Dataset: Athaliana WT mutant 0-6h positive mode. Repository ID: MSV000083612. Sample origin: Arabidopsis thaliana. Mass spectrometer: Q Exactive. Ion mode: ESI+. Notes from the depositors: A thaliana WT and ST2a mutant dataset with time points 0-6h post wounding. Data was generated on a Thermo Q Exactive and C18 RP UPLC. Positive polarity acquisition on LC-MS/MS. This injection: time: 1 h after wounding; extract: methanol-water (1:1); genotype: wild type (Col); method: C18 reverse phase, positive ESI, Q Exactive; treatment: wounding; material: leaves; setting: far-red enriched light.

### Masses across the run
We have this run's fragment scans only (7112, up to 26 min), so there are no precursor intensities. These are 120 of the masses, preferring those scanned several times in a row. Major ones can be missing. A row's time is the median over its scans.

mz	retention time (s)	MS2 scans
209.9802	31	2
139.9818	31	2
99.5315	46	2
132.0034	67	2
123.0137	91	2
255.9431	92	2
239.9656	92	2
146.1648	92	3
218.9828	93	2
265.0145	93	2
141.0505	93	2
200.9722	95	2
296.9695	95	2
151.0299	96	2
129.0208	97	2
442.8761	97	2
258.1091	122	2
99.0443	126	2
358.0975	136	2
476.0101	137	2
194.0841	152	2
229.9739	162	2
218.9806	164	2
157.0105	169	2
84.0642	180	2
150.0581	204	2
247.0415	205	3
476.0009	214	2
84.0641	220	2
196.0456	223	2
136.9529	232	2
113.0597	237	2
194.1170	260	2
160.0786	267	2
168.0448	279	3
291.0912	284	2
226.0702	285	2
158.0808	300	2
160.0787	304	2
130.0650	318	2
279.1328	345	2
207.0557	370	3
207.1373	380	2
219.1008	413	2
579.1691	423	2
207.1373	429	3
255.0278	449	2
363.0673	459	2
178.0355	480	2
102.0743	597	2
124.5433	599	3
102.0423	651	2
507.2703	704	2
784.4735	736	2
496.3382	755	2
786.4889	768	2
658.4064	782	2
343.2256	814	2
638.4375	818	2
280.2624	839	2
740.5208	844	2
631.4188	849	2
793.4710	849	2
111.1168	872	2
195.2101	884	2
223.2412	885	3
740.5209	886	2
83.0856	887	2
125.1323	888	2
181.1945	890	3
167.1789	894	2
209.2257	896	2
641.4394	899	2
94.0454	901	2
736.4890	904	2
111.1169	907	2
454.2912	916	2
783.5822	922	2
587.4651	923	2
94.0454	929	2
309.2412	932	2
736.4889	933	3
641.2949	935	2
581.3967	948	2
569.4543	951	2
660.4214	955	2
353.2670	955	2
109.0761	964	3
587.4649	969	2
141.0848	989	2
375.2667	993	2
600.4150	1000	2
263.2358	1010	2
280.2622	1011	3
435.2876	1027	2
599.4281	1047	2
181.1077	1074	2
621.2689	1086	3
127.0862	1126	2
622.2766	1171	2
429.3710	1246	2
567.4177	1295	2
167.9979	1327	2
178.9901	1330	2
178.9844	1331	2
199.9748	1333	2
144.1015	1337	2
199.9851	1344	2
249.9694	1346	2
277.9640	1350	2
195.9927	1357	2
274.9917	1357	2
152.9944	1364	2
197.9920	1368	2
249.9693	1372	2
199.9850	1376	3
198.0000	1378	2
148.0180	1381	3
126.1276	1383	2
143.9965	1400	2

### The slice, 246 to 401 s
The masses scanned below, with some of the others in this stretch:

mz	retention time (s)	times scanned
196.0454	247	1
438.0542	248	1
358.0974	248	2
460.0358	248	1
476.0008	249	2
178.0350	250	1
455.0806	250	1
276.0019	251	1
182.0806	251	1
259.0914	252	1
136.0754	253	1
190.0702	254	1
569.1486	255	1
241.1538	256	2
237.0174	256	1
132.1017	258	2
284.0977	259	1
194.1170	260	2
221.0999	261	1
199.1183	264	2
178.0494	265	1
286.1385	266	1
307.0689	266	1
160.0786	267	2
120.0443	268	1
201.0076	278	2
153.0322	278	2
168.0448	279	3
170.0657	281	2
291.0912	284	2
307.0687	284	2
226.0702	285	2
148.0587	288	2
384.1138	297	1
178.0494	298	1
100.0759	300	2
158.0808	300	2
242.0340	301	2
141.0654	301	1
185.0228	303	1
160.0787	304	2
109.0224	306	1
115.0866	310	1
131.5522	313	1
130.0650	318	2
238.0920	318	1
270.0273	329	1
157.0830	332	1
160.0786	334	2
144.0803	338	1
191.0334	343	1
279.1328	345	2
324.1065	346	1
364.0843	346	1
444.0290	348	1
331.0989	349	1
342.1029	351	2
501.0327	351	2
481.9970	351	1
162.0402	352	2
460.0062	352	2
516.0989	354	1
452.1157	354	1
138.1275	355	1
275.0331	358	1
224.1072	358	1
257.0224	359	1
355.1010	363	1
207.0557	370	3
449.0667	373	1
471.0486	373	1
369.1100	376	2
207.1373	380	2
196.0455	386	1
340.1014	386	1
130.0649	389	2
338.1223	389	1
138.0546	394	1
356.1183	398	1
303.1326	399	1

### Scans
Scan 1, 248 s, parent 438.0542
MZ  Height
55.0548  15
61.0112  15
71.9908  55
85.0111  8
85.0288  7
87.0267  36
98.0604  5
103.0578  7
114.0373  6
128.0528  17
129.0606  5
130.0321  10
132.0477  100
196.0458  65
Level 2: Glucoraphanin | C12H23NO10S3 | [M+H]+ | CS(=O)CCCCC(=NOS(=O)(=O)O)SC1OC(CO)C(O)C(O)C1O Stereochemistry is not determined. Class: Organooxygen compounds.
Assigned peaks: 132.0477 C5H10NOS+; 130.0321 C5H8NOS+; 128.0528 C6H10NS+; 114.0373 C5H8NS+; 103.0578 C5H11S+; 98.0604 C5H8NO+; 87.0267 C4H7S+; 85.0288 C4H5O2+; 85.0111 C4H5S+; 71.9908 C2H2NS+; 61.0112 C2H5S+; 55.0548 C4H7+

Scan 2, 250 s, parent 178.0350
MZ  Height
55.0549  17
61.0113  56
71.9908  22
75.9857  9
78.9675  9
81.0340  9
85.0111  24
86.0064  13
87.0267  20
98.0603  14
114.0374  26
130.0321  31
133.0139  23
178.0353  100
The ion is C6H12NOS2+. (p = 1.00).
Assigned peaks: 178.0353 C6H12NOS2+ precursor; 133.0139 C5H9S2+; 130.0321 C5H8NOS+; 114.0374 C5H8NS+; 98.0603 C5H8NO+; 87.0267 C4H7S+; 86.0064 C3H4NS+; 85.0111 C4H5S+; 81.0340 C5H5O+; 78.9675 CH3S2+; 75.9857 CH2NOS+; 71.9908 C2H2NS+; 61.0113 C2H5S+; 55.0549 C4H7+
Chance of each structure for C6H11NOS2 [M+H]+: sulforaphane, C[S+]([O-])CCCCN=C=S, p=0.12; none of these, p=0.88

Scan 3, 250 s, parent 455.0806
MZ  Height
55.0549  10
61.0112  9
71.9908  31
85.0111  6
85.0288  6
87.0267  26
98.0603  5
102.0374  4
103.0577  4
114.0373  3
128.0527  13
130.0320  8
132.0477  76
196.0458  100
Appears at about the same time as scan 1, and together they fit one molecule, C12H23NO10S3, as [M+H]+ there and [M+NH4]+ here. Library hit: Glucoraphanin; C12H23NO10S3; [M+NH4]+; CS(=O)CCCCC(=NOS(=O)(=O)O)SC1OC(CO)C(O)C(O)C1O. Stereochemistry is not determined.
Assigned peaks: 132.0477 C5H10NOS+; 130.0320 C5H8NOS+; 128.0527 C6H10NS+; 114.0373 C5H8NS+; 103.0577 C5H11S+; 102.0374 C4H8NS+; 98.0603 C5H8NO+; 87.0267 C4H7S+; 85.0288 C4H5O2+; 85.0111 C4H5S+; 71.9908 C2H2NS+; 61.0112 C2H5S+; 55.0549 C4H7+

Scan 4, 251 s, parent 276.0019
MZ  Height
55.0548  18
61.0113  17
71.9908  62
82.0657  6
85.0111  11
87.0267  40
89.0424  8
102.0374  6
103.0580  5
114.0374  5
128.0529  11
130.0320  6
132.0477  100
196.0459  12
Likely formula C6H13NO5S3 ([M+H]+, ion C6H14NO5S3+). (p = 0.99).
Assigned peaks: 196.0459 C6H14NO2S2+; 132.0477 C5H10NOS+; 130.0320 C5H8NOS+; 128.0529 C6H10NS+; 114.0374 C5H8NS+; 103.0580 C5H11S+; 102.0374 C4H8NS+; 89.0424 C4H9S+; 87.0267 C4H7S+; 85.0111 C4H5S+; 82.0657 C5H8N+; 71.9908 C2H2NS+; 61.0113 C2H5S+; 55.0548 C4H7+
Chance of each structure for C6H13NO5S3 [M+H]+: (5-methylsulfinylpentanethioylamino) hydrogen sulfate, CS(=O)CCCCC(S)=NOS(=O)(=O)O, p=0.34; none of these, p=0.66

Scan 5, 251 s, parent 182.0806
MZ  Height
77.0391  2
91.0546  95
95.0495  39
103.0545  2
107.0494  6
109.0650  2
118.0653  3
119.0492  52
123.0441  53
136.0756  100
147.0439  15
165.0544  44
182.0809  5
Level 2: Tyrosine | C9H11NO3 | [M+H]+ | NC(Cc1ccc(O)cc1)C(=O)O Stereochemistry is not determined.
Assigned peaks: 182.0809 C9H12NO3+ precursor; 165.0544 C9H9O3+; 147.0439 C9H7O2+; 136.0756 C8H10NO+ tyrosine immonium; 123.0441 C7H7O2+; 119.0492 C8H7O+; 118.0653 C8H8N+; 109.0650 C7H9O+ (piece *Cc1ccc(O)cc1); 107.0494 C7H7O+ hydroxybenzyl; 103.0545 C8H7+; 95.0495 C6H7O+ (piece *c1ccc(O)cc1); 91.0546 C7H7+ benzyl/tropylium; 77.0391 C6H5+ phenyl

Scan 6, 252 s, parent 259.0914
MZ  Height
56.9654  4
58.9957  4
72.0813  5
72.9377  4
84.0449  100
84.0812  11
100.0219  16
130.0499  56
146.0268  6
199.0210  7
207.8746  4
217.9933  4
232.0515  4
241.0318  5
Ion formula probably C10H15N2O6+. This spectrum alone may not be enough to confirm it. (p = 0.73).
Assigned peaks: 130.0499 C5H8NO3+; 84.0812 C5H10N+; 84.0449 C4H6NO+; 72.0813 C4H10N+

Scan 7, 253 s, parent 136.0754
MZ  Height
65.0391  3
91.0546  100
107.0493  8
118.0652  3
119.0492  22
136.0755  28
The ion is C8H10NO+. Possibly formed in the source. (p = 1.00).
Assigned peaks: 136.0755 C8H10NO+ precursor; 119.0492 C8H7O+; 107.0493 C7H7O+; 91.0546 C7H7+

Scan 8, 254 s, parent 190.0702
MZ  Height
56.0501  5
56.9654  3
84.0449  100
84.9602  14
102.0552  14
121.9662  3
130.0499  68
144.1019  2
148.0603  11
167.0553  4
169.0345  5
[M+H]+, C7H11NO5, CC(O)=NC(CCC(=O)O)C(=O)O, N-acetyl-dl-glutamic acid [level 2] Stereochemistry is not determined.
Assigned peaks: 148.0603 C5H10NO4+; 130.0499 C5H8NO3+ (piece *CC(N=C(C)O)C(=O)O); 102.0552 C4H8NO2+; 84.0449 C4H6NO+; 56.0501 C3H6N+

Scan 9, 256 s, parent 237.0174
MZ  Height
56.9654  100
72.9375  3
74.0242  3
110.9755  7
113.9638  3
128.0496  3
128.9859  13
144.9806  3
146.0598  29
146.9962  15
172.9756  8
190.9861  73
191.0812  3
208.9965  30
Likely inorganic or metal-containing ion. (p = 0.80)

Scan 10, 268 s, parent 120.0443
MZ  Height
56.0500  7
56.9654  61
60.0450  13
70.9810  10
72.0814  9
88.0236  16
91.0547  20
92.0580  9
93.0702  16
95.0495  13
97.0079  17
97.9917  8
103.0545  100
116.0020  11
Ion formula probably C7H6NO+. This spectrum alone may not be enough to confirm it. Some main peaks are unassigned, so the spectrum may be mixed.

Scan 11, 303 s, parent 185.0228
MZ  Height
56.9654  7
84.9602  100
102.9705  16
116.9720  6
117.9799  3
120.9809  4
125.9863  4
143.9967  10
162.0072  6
Likely calcium adduct ion: CaC5H9N2O3+. (p = 0.93)

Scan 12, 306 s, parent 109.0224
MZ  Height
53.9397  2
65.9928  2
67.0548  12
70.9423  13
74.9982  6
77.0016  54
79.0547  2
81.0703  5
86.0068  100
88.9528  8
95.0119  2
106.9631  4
No confident formula. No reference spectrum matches.

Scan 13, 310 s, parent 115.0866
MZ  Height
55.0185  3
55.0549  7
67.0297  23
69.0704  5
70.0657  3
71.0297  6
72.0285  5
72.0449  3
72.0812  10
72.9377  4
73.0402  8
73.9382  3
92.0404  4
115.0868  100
Likely formula C5H10N2O ([M+H]+, ion C5H11N2O+). (p = 0.71).
Assigned peaks: 115.0868 C5H11N2O+ precursor; 73.0402 C2H5N2O+; 72.0812 C4H10N+; 72.0449 C3H6NO+; 70.0657 C4H8N+; 67.0297 C3H3N2+; 55.0549 C4H7+; 55.0185 C3H3O+
Chance of each structure for C5H10N2O [M+H]+: 1,3-diazepan-2-one, O=C1NCCCCN1, p=0.24; none of these, p=0.76

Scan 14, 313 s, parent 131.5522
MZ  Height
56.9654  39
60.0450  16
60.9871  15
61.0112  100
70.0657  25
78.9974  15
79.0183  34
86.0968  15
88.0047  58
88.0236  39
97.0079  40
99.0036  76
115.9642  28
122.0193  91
No confident formula. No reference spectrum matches.

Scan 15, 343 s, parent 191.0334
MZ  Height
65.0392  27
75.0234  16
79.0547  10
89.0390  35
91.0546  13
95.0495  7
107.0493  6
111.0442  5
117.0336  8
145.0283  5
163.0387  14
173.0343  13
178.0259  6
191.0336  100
Likely formula C10H6O4 ([M+H]+, ion C10H7O4+). (p = 0.97).
Assigned peaks: 191.0336 C10H7O4+ precursor; 178.0259 C9H6O4+•; 163.0387 C9H7O3+; 145.0283 C9H5O2+; 117.0336 C8H5O+; 107.0493 C7H7O+; 91.0546 C7H7+; 89.0390 C7H5+

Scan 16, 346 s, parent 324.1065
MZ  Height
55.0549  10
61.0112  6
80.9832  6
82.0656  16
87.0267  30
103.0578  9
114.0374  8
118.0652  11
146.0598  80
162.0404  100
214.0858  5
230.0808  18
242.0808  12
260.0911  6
Ion formula probably C15H18NO7+. (p = 0.76).
Assigned peaks: 242.0808 C14H12NO3+; 230.0808 C13H12NO3+; 214.0858 C13H12NO2+; 162.0404 C5H8NO5+; 146.0598 C9H8NO+; 118.0652 C8H8N+; 82.0656 C5H8N+; 55.0549 C4H7+

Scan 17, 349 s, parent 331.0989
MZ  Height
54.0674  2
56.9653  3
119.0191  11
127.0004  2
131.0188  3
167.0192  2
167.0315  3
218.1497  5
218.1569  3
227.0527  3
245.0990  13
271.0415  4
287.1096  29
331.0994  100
Likely formula C12H20O9 ([M+Na]+, ion C12H20NaO9+). (p = 0.93).
Assigned peaks: 331.0994 C12H20NaO9+ precursor; 287.1096 C11H20NaO7+; 245.0990 C9H18NaO6+; 227.0527 C8H12NaO6+; 167.0315 C6H8NaO4+; 167.0192 C4H7O7+; 127.0004 C3H4NaO4+
Chance of each structure for C12H20O9 [M+Na]+: CC(C)OC1OC(COC(=O)CC(=O)O)C(O)C(O)C1O (in silico), p=0.11; CCCOC1OC(COC(=O)CC(=O)O)C(O)C(O)C1O (in silico), p=0.06; none of these, p=0.83

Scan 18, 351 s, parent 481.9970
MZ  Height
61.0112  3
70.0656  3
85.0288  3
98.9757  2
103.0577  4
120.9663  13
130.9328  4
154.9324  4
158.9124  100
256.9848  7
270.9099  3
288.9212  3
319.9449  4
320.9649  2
Likely inorganic or metal-containing ion. (p = 0.80)

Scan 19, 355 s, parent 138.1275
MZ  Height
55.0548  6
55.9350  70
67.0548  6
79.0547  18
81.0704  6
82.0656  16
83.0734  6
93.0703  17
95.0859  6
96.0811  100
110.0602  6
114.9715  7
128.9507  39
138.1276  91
The ion is C9H16N+. Possibly formed in the source. (p = 0.98).
Assigned peaks: 138.1276 C9H16N+ precursor; 96.0811 C6H10N+; 95.0859 C7H11+; 93.0703 C7H9+; 82.0656 C5H8N+; 81.0704 C6H9+; 79.0547 C6H7+; 67.0548 C5H7+; 55.0548 C4H7+

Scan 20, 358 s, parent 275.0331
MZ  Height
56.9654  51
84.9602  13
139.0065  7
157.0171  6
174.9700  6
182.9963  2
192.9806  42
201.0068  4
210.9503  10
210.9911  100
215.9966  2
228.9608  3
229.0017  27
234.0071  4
Likely calcium adduct ion: CaC11H11N2O4+. (p = 0.60)

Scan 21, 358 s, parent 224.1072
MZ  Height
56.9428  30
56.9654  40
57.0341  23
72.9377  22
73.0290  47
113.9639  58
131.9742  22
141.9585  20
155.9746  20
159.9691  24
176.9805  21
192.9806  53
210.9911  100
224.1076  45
Likely inorganic or metal-containing ion. This scan alone may not settle the call. (p = 0.78)

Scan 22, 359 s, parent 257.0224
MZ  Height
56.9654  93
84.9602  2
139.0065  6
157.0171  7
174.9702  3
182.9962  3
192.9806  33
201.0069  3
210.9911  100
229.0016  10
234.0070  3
Likely calcium adduct ion: CaC11H9N2O3+. (p = 0.85)

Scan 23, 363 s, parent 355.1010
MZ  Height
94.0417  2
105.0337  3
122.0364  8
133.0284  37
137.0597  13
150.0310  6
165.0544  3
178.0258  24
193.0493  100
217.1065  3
Neutral formula C16H18O9 ([M+H]+); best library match Scopolin, SMILES COc1cc2ccc(=O)oc2cc1OC1OC(CO)C(O)C(O)C1O. The spectrum does not separate it from Magnolioside (COc1cc2oc(=O)ccc2cc1OC1OC(CO)C(O)C(O)C1O). Compound class: Phenylpropanoids and polyketides > Coumarins and derivatives.
Assigned peaks: 193.0493 C10H9O4+; 178.0258 C9H6O4+•; 165.0544 C9H9O3+; 137.0597 C8H9O2+; 133.0284 C8H5O2+

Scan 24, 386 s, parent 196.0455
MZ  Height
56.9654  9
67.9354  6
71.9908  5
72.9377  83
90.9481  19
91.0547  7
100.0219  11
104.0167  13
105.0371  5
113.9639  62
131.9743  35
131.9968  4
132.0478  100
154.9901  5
Likely formula C6H13NO2S2 ([M+H]+, ion C6H14NO2S2+). Some main peaks are unassigned, so the spectrum may be mixed.

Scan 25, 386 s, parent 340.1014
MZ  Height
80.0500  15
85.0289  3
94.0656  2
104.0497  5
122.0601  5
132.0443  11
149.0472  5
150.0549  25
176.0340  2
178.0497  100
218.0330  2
Level 3: related to the [M+H]+ ion of Esculin, O=c1ccc2cc(OC3OC(CO)C(O)C(O)C3O)c(O)cc2o1, with +HN -O (-0.9840 Da). (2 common, 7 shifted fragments) Likely C15H17NO8, observed as [M+H]+. Probably O replaced by NH (such as acid to amide); the site is not known. The formula is firmer than the structure.
Assigned peaks: 178.0497 C9H8NO3+; 150.0549 C8H8NO2+; 132.0443 C8H6NO+; 122.0601 C7H8NO+; 104.0497 C7H6N+; 94.0656 C6H8N+; 85.0289 C4H5O2+; 80.0500 C5H6N+

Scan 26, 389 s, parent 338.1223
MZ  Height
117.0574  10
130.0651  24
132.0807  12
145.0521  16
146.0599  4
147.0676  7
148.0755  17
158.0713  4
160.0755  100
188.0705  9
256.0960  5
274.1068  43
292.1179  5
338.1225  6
Likely formula C16H19NO7 ([M+H]+, ion C16H20NO7+). (p = 0.95).
Assigned peaks: 338.1225 C16H20NO7+ precursor; 292.1179 C15H18NO5+; 274.1068 C15H16NO4+; 188.0705 C11H10NO2+; 160.0755 C10H10NO+; 148.0755 C9H10NO+; 146.0599 C9H8NO+; 145.0521 C9H7NO+•; 132.0807 C9H10N+; 130.0651 C9H8N+; 117.0574 C8H7N+•
Chance of each structure for C16H19NO7 [M+H]+: COc1cccc2[nH]cc(CC3(O)C(=O)OC(C(O)CO)C3O)c12, p=0.39; COc1cccc2c1c(CC(=O)O)cn2C1OC(CO)C(O)C1O (in silico), p=0.03; none of these, p=0.58

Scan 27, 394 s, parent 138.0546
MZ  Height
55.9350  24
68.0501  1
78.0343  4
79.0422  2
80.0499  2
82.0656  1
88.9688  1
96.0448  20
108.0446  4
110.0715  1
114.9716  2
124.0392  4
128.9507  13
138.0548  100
The ion is C7H8NO2+.

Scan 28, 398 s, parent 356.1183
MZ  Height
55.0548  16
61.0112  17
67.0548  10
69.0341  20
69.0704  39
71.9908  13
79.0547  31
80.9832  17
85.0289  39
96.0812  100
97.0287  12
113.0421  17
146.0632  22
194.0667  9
Likely formula C13H25NO6S2 ([M+H]+, ion C13H26NO6S2+). (p = 0.94). Likely class: Organooxygen compounds.
Assigned peaks: 146.0632 C6H12NOS+; 113.0421 C6H9S+; 97.0287 C5H5O2+; 96.0812 C6H10N+; 85.0289 C4H5O2+; 80.9832 CH5S2+; 79.0547 C6H7+; 71.9908 C2H2NS+; 69.0704 C5H9+; 69.0341 C4H5O+; 67.0548 C5H7+; 61.0112 C2H5S+; 55.0548 C4H7+
Chance of each structure for C13H25NO6S2 [M+H]+: 5-Methylthiopentyldesulfoglucosinolate, CSCCCCCC(=NO)SC1OC(CO)C(O)C(O)C1O, p=0.54; C[S+]([O-])CCCCCC(=N)SC1OC(CO)C(O)C(O)C1O, p=0.04; none of these, p=0.42

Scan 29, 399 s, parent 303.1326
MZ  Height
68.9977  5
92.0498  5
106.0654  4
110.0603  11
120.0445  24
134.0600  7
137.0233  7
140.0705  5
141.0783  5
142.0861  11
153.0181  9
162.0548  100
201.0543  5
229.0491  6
Level 4: C16H18N2O4 | [M+H]+.
Assigned peaks: 229.0491 C13H9O4+; 201.0543 C12H9O3+; 162.0548 C9H8NO2+; 153.0181 C7H5O4+; 142.0861 C7H12NO2+; 140.0705 C7H10NO2+; 137.0233 C7H5O3+; 134.0600 C8H8NO+; 120.0445 C7H6NO+; 110.0603 C6H8NO+; 106.0654 C7H8N+; 92.0498 C6H6N+; 68.9977 C3HO2+

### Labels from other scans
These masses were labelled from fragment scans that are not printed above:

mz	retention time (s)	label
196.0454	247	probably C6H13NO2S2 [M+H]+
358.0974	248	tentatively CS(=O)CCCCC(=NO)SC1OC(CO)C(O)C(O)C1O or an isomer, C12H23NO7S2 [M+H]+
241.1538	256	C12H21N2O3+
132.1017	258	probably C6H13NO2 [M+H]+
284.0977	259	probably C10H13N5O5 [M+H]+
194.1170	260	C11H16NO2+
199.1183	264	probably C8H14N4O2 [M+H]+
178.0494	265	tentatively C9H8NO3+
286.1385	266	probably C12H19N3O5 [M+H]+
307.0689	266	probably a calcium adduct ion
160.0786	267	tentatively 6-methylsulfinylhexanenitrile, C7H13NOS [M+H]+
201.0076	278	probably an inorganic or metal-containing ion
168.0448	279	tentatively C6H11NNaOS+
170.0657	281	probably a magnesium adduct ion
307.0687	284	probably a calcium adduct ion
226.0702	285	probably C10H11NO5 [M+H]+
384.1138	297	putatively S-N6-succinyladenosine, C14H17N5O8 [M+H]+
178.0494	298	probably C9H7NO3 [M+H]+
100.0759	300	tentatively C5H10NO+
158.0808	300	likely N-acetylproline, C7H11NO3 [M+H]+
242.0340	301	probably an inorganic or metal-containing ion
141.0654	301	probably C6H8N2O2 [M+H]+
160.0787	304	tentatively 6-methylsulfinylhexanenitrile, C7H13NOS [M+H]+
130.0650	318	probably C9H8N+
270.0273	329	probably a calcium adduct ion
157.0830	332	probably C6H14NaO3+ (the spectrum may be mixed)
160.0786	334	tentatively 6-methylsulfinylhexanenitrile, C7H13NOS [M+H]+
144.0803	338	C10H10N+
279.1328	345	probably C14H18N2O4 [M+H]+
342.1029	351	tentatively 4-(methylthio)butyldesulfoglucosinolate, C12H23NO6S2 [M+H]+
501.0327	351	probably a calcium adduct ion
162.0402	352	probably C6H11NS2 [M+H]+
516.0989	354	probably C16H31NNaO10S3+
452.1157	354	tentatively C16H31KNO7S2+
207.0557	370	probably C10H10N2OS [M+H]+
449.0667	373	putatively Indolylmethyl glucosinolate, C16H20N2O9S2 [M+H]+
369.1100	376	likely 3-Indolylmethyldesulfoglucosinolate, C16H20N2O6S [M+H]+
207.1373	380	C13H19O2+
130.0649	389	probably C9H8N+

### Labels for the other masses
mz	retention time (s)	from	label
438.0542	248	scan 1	putatively Glucoraphanin, C12H23NO10S3 [M+H]+
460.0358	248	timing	probably [M+Na]+ of the molecule that gives 438.0542 (putatively Glucoraphanin)
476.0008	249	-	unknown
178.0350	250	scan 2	C6H12NOS2+
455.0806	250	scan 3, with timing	probably [M+NH4]+ of the molecule that gives 438.0542 (putatively Glucoraphanin)
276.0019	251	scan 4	probably C6H13NO5S3 [M+H]+
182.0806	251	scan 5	putatively Tyrosine, C9H11NO3 [M+H]+
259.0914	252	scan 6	tentatively C10H15N2O6+
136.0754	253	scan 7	C8H10NO+
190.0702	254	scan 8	putatively N-acetyl-dl-glutamic acid, C7H11NO5 [M+H]+
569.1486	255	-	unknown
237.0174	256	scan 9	probably an inorganic or metal-containing ion
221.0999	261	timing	probably [M+Na]+ of the molecule that gives 199.1183 (C8H14N4O2)
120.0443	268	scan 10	tentatively C7H6NO+ (the spectrum may be mixed)
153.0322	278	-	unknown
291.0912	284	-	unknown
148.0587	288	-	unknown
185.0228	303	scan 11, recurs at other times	probably a calcium adduct ion (perhaps background, or a peak's tail)
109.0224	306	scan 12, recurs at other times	unknown (perhaps background, or a peak's tail)
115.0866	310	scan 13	probably C5H10N2O [M+H]+
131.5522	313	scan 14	unknown
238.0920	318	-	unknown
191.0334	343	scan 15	probably C10H6O4 [M+H]+
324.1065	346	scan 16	tentatively C15H18NO7+
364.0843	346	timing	probably [M+Na]+ of the molecule that gives 342.1029 (tentatively 4-(methylthio)butyldesulfoglucosinolate)
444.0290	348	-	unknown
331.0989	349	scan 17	probably C12H20O9 [M+Na]+
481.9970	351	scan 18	probably an inorganic or metal-containing ion
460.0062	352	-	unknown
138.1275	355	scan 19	C9H16N+
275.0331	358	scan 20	probably a calcium adduct ion
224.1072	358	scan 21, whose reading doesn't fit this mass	unknown
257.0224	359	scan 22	probably a calcium adduct ion
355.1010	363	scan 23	putatively Scopolin or an isomer, C16H18O9 [M+H]+
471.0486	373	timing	probably [M+Na]+ of the molecule that gives 449.0667 (putatively Indolylmethyl glucosinolate)
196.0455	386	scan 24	probably C6H13NO2S2 [M+H]+ (the spectrum may be mixed)
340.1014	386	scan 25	probably C15H17NO8 [M+H]+
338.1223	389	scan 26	probably C16H19NO7 [M+H]+
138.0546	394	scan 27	probably C7H8NO2+
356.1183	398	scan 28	probably C13H25NO6S2 [M+H]+
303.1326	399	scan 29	probably C16H18N2O4 [M+H]+

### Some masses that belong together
- At 248 s, 3 masses probably come from one molecule, putatively Glucoraphanin (C12H23NO10S3): 438.0542 [M+H]+, 460.0358 [M+Na]+ and 455.0806 [M+NH4]+.
- At 264 s, 2 masses probably come from one molecule, C8H14N4O2: 199.1183 [M+H]+ and 221.0999 [M+Na]+.
- At 351 s, 2 masses probably come from one molecule, tentatively 4-(methylthio)butyldesulfoglucosinolate (C12H23NO6S2): 342.1029 [M+H]+ and 364.0843 [M+Na]+.
- At 373 s, 2 masses probably come from one molecule, putatively Indolylmethyl glucosinolate (C16H20N2O9S2): 449.0667 [M+H]+ and 471.0486 [M+Na]+.